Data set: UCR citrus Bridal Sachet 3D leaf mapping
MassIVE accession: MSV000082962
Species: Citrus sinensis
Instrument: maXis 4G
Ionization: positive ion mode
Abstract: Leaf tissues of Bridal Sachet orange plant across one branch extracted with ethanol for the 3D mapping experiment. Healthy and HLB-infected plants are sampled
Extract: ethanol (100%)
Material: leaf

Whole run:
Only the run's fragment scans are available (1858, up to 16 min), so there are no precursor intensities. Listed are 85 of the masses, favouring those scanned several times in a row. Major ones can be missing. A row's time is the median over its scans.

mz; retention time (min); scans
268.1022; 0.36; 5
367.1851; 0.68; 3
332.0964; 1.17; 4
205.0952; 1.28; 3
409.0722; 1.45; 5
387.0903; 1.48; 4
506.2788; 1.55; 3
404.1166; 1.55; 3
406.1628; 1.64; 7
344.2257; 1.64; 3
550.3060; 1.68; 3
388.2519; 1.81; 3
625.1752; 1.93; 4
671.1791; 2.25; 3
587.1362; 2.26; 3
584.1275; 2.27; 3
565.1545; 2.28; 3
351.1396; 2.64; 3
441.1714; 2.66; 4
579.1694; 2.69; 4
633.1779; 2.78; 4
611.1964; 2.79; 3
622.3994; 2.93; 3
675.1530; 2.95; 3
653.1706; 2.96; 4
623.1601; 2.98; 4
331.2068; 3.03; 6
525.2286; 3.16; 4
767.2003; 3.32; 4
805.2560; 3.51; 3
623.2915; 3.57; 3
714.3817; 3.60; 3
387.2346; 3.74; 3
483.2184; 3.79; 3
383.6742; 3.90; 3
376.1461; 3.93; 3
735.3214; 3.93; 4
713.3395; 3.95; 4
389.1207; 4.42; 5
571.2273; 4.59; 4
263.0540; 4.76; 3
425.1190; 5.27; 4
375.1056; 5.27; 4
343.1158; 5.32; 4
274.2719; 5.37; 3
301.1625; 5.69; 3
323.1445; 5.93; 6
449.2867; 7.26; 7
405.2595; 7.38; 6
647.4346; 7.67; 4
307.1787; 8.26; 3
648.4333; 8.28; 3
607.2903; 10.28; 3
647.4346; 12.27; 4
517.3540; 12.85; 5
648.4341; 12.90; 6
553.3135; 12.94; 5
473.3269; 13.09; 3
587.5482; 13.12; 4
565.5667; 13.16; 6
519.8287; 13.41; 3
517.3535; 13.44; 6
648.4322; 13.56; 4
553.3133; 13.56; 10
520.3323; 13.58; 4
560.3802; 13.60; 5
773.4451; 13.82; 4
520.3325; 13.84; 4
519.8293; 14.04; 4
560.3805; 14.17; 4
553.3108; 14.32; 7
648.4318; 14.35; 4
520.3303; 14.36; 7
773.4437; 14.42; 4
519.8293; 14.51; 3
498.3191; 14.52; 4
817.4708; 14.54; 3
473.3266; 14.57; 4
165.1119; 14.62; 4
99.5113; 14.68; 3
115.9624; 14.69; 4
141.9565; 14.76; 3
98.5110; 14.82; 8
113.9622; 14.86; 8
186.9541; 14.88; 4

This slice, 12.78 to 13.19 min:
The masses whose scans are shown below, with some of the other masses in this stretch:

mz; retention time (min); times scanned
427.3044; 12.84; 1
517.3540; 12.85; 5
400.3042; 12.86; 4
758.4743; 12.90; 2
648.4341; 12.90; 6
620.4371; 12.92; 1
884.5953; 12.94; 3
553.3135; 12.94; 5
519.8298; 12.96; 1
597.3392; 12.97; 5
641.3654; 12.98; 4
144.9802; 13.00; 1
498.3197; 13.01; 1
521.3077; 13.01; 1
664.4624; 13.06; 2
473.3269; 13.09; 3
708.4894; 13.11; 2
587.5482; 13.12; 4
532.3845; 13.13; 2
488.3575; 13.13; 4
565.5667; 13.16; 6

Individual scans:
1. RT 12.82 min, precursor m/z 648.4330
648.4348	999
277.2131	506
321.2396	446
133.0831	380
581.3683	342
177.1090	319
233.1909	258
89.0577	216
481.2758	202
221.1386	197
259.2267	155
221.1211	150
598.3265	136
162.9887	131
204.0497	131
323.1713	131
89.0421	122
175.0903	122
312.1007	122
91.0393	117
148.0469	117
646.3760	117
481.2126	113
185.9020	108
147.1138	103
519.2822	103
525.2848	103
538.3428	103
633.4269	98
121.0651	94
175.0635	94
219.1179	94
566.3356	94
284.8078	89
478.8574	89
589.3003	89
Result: Best ion formula, uncertain: C34H63O11+. What was isolated is the M+1 isotope of that ion.

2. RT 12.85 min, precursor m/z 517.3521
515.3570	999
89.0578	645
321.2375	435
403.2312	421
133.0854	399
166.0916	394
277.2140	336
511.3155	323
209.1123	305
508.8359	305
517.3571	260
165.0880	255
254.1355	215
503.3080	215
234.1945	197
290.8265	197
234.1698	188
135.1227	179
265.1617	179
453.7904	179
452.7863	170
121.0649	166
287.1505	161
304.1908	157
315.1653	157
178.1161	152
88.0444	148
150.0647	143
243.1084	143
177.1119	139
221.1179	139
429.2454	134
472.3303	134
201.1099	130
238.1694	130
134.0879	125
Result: Best ion formula, uncertain: C31H49O6+. A better scan would help confirm this. Some main peaks are unassigned, so the spectrum may be mixed.

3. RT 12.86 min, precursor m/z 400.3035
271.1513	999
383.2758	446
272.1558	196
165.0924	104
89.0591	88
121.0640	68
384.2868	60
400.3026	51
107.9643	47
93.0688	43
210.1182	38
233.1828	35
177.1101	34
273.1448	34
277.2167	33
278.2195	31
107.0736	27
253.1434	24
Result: [M+NH4]+ of C22H38O5; best candidate, uncertain: Triton X-45(n=4), CC(C)(C)CC(C)(C)c1ccc(OCCOCCOCCOCCO)cc1.
Possible structures for C22H38O5 [M+NH4]+ (probability):
  Triton X-45(n=4), CC(C)(C)CC(C)(C)c1ccc(OCCOCCOCCOCCO)cc1, p=0.66
  CCCCCC(C)(C)c1ccc(OCCOCCOCCOCCO)cc1, p=0.03
  something else, p=0.31
Peak formulas, by exact mass:
  400.3026 C22H42NO5+ precursor
  383.2758 C22H39O5+
  271.1513 C14H23O5+
  121.0640 C8H9O+
  93.0688 C7H9+

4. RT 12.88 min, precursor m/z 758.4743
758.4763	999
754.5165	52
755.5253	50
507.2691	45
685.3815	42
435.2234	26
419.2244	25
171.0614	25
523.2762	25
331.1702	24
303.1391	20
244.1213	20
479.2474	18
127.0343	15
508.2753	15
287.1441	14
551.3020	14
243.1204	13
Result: Composition C32H72NO18+; not identified further. Another ion of the same compound would help confirm this.

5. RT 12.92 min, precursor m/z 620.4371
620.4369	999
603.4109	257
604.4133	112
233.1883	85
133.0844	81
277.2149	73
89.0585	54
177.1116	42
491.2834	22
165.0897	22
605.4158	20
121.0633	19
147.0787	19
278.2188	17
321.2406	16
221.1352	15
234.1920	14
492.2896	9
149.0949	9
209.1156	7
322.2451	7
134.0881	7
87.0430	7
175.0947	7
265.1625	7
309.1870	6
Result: [M+NH4]+ of C32H58O10; best candidate, uncertain: Igepal CA, CC(C)(C)CC(C)(C)c1ccc(OCCOCCOCCOCCOCCOCCOCCOCCOCCO)cc1.
Possible structures for C32H58O10 [M+NH4]+ (probability):
  Igepal CA, CC(C)(C)CC(C)(C)c1ccc(OCCOCCOCCOCCOCCOCCOCCOCCOCCO)cc1, p=0.60
  CCCCCCCCc1ccc(OCCOCCOCCOCCOCCOCCOCCOCCOCCO)cc1, p=0.13
  something else, p=0.27
Peak formulas, by exact mass:
  620.4369 C32H62NO10+ precursor
  603.4109 C32H59O10+
  491.2834 C24H43O10+
  321.2406 C20H33O3+
  277.2149 C18H29O2+
  233.1883 C16H25O+
  177.1116 C8H17O4+
  165.0897 C10H13O2+
  147.0787 C10H11O+
  133.0844 C6H13O3+
  121.0633 C8H9O+
  89.0585 C4H9O2+

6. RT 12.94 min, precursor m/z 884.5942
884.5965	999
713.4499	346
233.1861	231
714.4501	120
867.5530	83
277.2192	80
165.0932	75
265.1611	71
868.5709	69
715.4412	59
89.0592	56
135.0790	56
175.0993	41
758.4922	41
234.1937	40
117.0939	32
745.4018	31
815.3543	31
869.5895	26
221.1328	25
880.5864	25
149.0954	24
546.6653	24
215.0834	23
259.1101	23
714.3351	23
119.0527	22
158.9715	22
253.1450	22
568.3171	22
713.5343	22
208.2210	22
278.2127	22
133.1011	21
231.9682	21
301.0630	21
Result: By mass alone: 133.1011 C10H13+, 89.0592 C4H9O2+. Often a marker: 89.0592 (polyethylene glycol unit); isomers are possible.

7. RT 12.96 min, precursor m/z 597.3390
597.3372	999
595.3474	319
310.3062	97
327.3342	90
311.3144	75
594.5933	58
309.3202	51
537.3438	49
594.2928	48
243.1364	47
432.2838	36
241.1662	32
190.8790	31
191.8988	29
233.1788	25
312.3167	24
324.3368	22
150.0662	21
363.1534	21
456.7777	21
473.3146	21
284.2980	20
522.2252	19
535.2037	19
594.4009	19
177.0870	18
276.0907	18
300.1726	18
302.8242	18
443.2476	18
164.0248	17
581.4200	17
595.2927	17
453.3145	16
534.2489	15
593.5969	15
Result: Best ion formula, uncertain: C30H54KO9+. Another ion of the same compound would help confirm this.

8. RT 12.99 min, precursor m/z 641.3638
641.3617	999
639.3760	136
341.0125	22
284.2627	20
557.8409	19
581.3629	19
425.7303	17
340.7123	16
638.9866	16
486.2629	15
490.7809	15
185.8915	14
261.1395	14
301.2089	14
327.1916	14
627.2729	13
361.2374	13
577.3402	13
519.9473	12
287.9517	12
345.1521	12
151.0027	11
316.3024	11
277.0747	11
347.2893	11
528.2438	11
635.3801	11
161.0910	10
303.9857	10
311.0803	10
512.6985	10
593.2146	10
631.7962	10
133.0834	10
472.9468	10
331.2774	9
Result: Composition C32H58KO10+; not identified further. Another ion of the same compound would help confirm this.

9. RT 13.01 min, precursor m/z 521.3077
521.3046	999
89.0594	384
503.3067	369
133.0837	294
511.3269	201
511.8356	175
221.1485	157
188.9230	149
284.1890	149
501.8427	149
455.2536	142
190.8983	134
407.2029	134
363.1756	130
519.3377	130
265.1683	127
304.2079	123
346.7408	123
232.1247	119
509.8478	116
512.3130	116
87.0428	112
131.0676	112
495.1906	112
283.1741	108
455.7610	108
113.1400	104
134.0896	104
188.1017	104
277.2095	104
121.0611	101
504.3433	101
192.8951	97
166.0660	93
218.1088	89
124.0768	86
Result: By mass alone: 124.0768 C7H10NO+, 89.0594 C4H9O2+, 87.0428 C4H7O2+. Often a marker: 89.0594 (polyethylene glycol unit); isomers are possible.

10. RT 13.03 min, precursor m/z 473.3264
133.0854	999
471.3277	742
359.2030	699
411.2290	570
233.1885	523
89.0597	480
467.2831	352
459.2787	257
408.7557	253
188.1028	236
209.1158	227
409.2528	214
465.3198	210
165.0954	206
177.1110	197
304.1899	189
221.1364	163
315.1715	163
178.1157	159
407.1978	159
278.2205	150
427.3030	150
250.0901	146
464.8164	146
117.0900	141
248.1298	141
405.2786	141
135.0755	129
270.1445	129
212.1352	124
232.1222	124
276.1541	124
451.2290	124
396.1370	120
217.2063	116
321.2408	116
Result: Best ion formula, uncertain: C26H47O7+. What was isolated is the M+2 isotope of that ion.

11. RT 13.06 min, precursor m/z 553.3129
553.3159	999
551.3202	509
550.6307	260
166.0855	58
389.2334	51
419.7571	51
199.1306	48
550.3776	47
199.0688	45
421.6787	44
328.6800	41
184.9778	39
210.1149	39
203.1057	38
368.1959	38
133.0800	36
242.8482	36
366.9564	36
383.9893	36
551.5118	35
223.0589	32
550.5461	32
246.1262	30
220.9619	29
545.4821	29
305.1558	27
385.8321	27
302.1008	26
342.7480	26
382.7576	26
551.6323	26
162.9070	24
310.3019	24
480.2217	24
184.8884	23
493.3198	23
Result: Best ion formula, uncertain: C28H50KO8+. Another ion of the same compound would help confirm this.

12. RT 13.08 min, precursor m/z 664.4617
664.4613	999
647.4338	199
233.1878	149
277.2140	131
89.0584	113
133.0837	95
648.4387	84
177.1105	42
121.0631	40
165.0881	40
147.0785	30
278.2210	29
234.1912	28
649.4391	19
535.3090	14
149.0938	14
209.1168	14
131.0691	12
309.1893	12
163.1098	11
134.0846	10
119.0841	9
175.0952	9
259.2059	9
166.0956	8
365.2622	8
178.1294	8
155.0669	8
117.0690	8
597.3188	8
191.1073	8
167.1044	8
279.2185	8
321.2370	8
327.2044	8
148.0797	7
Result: [M+NH4]+ of C34H62O11; best candidate, uncertain: Oxtoxynol-10, CC(C)(C)CC(C)(C)c1ccc(OCCOCCOCCOCCOCCOCCOCCOCCOCCOCCO)cc1.
Possible structures for C34H62O11 [M+NH4]+ (probability):
  Oxtoxynol-10, CC(C)(C)CC(C)(C)c1ccc(OCCOCCOCCOCCOCCOCCOCCOCCOCCOCCO)cc1, p=0.59
  CCCCCCCCc1ccc(OCCOCCOCCOCCOCCOCCOCCOCCOCCOCCO)cc1, p=0.10
  CCCCCC(C)(C)c1ccc(OCCOCCOCCOCCOCCOCCOCCOCCOCCOCCO)cc1, p=0.04
  something else, p=0.27
Peak formulas, by exact mass:
  664.4613 C34H66NO11+ precursor
  647.4338 C34H63O11+
  535.3090 C26H47O11+
  309.1893 C14H29O7+
  277.2140 C18H29O2+
  259.2059 C18H27O+
  233.1878 C16H25O+
  209.1168 C12H17O3+
  177.1105 C8H17O4+
  175.0952 C8H15O4+
  163.1098 C11H15O+
  147.0785 C10H11O+
  131.0691 C6H11O3+
  121.0631 C8H9O+
  119.0841 C9H11+
  89.0584 C4H9O2+

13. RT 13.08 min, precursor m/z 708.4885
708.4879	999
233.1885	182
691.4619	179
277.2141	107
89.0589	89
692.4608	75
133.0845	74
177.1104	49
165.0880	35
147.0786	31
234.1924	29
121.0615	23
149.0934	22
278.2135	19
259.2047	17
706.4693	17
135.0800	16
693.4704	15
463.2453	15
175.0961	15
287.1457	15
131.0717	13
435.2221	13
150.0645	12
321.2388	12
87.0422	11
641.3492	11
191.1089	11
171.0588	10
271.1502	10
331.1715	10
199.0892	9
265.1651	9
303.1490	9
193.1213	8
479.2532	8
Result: Composition C36H70NO12+; not identified further.
Peak formulas, by exact mass:
  708.4879 C36H70NO12+ precursor
  692.4608 C35H66NO12+
  691.4619 C36H67O12+
  435.2221 C20H35O10+
  331.1715 C16H27O7+
  321.2388 C20H33O3+
  287.1457 C14H23O6+
  277.2141 C18H29O2+
  265.1651 C12H25O6+
  259.2047 C18H27O+
  233.1885 C16H25O+
  193.1213 C12H17O2+
  177.1104 C8H17O4+
  175.0961 C8H15O4+
  147.0786 C10H11O+
  135.0800 C9H11O+
  133.0845 C6H13O3+
  89.0589 C4H9O2+

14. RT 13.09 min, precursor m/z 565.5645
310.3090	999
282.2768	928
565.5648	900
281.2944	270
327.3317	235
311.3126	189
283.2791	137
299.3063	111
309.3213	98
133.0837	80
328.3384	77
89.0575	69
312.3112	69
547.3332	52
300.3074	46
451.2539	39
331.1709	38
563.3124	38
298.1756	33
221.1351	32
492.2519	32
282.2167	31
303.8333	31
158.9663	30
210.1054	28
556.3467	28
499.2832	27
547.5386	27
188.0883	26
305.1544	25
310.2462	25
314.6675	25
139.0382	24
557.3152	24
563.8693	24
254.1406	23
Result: [M+H]+ of C36H72N2O2; probably N-[2-(hexadecanoylamino)ethyl]octadecanamide, CCCCCCCCCCCCCCCCCC(=O)NCCNC(=O)CCCCCCCCCCCCCCC or a near isomer. A better scan would help confirm this.
Peak formulas, by exact mass:
  565.5648 C36H73N2O2+ precursor
  310.3090 C20H40NO+
  299.3063 C18H39N2O+
  282.2768 C18H36NO+
  281.2944 C18H37N2+

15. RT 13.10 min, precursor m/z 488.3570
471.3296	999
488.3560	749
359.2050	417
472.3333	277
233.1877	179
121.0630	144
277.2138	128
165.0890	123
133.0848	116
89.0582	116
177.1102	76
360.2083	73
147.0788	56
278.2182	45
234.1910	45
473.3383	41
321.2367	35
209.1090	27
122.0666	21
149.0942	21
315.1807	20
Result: Likely CC(C)(C)CC(C)(C)c1ccc(OCCOCCOCCOCCOCCOCCO)cc1 (C26H46O7, [M+NH4]+). Likely class: Benzene and substituted derivatives.
Possible structures for C26H46O7 [M+NH4]+ (probability):
  CC(C)(C)CC(C)(C)c1ccc(OCCOCCOCCOCCOCCOCCO)cc1, p=0.76
  something else, p=0.24
Peak formulas, by exact mass:
  488.3560 C26H50NO7+ precursor
  471.3296 C26H47O7+
  359.2050 C18H31O7+ (piece *c1ccc(OCCOCCOCCOCCOCCOCCO)cc1)
  233.1877 C16H25O+ (piece *CCOc1ccc(C(C)(C)CC(C)(C)C)cc1)
  165.0890 C10H13O2+
  147.0788 C10H11O+
  121.0630 C8H9O+

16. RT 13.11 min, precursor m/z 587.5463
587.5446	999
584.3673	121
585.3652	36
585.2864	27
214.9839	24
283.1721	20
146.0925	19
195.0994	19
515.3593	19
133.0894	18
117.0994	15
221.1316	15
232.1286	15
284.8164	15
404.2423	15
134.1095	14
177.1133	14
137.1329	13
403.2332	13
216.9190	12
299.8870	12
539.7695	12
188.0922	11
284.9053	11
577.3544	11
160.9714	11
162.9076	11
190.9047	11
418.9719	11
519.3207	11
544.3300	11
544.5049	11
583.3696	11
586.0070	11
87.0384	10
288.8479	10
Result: Elutes with scan 14, and together they fit one molecule, C36H72N2O2, as [M+H]+ there and [M+Na]+ here. That would make the ion C36H72N2NaO2+.

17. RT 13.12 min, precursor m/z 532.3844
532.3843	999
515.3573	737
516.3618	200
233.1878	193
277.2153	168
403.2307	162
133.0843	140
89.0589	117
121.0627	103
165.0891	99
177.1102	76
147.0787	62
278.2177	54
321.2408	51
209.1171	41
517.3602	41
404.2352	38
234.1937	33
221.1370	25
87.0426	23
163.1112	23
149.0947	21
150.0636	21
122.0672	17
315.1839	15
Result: Likely CC(C)(C)CC(C)(C)c1ccc(OCCOCCOCCOCCOCCOCCOCCO)cc1 (C28H50O8, [M+NH4]+).
Possible structures for C28H50O8 [M+NH4]+ (probability):
  CC(C)(C)CC(C)(C)c1ccc(OCCOCCOCCOCCOCCOCCOCCO)cc1, p=0.76
  CCCCCC(C)(C)c1ccc(OCCOCCOCCOCCOCCOCCOCCO)cc1, p=0.04
  something else, p=0.20
Peak formulas, by exact mass:
  532.3843 C28H54NO8+ precursor
  515.3573 C28H51O8+
  403.2307 C20H35O8+ (piece *c1ccc(OCCOCCOCCOCCOCCOCCOCCO)cc1)
  277.2153 C18H29O2+ (piece *CCOCCOc1ccc(C(C)(C)CC(C)(C)C)cc1)
  233.1878 C16H25O+ (piece *CCOc1ccc(C(C)(C)CC(C)(C)C)cc1)
  209.1171 C12H17O3+
  165.0891 C10H13O2+
  147.0787 C10H11O+

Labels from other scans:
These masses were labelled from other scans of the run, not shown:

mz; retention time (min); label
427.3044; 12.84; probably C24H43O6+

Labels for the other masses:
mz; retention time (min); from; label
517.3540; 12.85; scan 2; tentatively C31H49O6+ (the spectrum may be mixed)
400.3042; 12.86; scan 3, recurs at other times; tentatively Triton X-45(n=4), C22H38O5 [M+NH4]+, usually a lab contaminant (perhaps background, or a peak's tail)
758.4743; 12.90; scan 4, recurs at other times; probably C32H72NO18+ (perhaps background, or a peak's tail)
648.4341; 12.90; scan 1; perhaps an isotope peak of C34H63O11+
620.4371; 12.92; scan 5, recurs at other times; tentatively Igepal CA, C32H58O10 [M+NH4]+, usually a lab contaminant (perhaps background, or a peak's tail)
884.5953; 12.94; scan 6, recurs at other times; not assigned (perhaps background, or a peak's tail)
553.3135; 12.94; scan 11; tentatively C28H50KO8+
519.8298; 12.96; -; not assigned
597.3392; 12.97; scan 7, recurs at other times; tentatively C30H54KO9+ (perhaps background, or a peak's tail)
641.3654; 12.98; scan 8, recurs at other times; probably C32H58KO10+ (perhaps background, or a peak's tail)
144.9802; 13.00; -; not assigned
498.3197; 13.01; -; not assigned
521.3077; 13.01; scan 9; not assigned
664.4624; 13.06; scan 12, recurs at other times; tentatively Oxtoxynol-10, C34H62O11 [M+NH4]+, usually a lab contaminant (perhaps background, or a peak's tail)
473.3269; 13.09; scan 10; perhaps an isotope peak of C26H47O7+
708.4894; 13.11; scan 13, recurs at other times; C36H70NO12+ (perhaps background, or a peak's tail)
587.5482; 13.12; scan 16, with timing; probably [M+Na]+ of the molecule that gives 565.5667 (likely N-[2-(hexadecanoylamino)ethyl]octadecanamide or an isomer), usually a lab contaminant
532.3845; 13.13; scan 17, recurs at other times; likely CC(C)(C)CC(C)(C)c1ccc(OCCOCCOCCOCCOCCOCCOCCO)cc1, C28H50O8 [M+NH4]+, usually a lab contaminant (perhaps background, or a peak's tail)
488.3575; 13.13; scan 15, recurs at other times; likely CC(C)(C)CC(C)(C)c1ccc(OCCOCCOCCOCCOCCOCCO)cc1, C26H46O7 [M+NH4]+, usually a lab contaminant (perhaps background, or a peak's tail)
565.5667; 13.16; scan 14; likely N-[2-(hexadecanoylamino)ethyl]octadecanamide or an isomer, C36H72N2O2 [M+H]+, usually a lab contaminant

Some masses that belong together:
- At 13.16 min, 2 masses probably come from one molecule, likely N-[2-(hexadecanoylamino)ethyl]octadecanamide or an isomer (C36H72N2O2), usually a lab contaminant: 565.5667 [M+H]+ and 587.5482 [M+Na]+.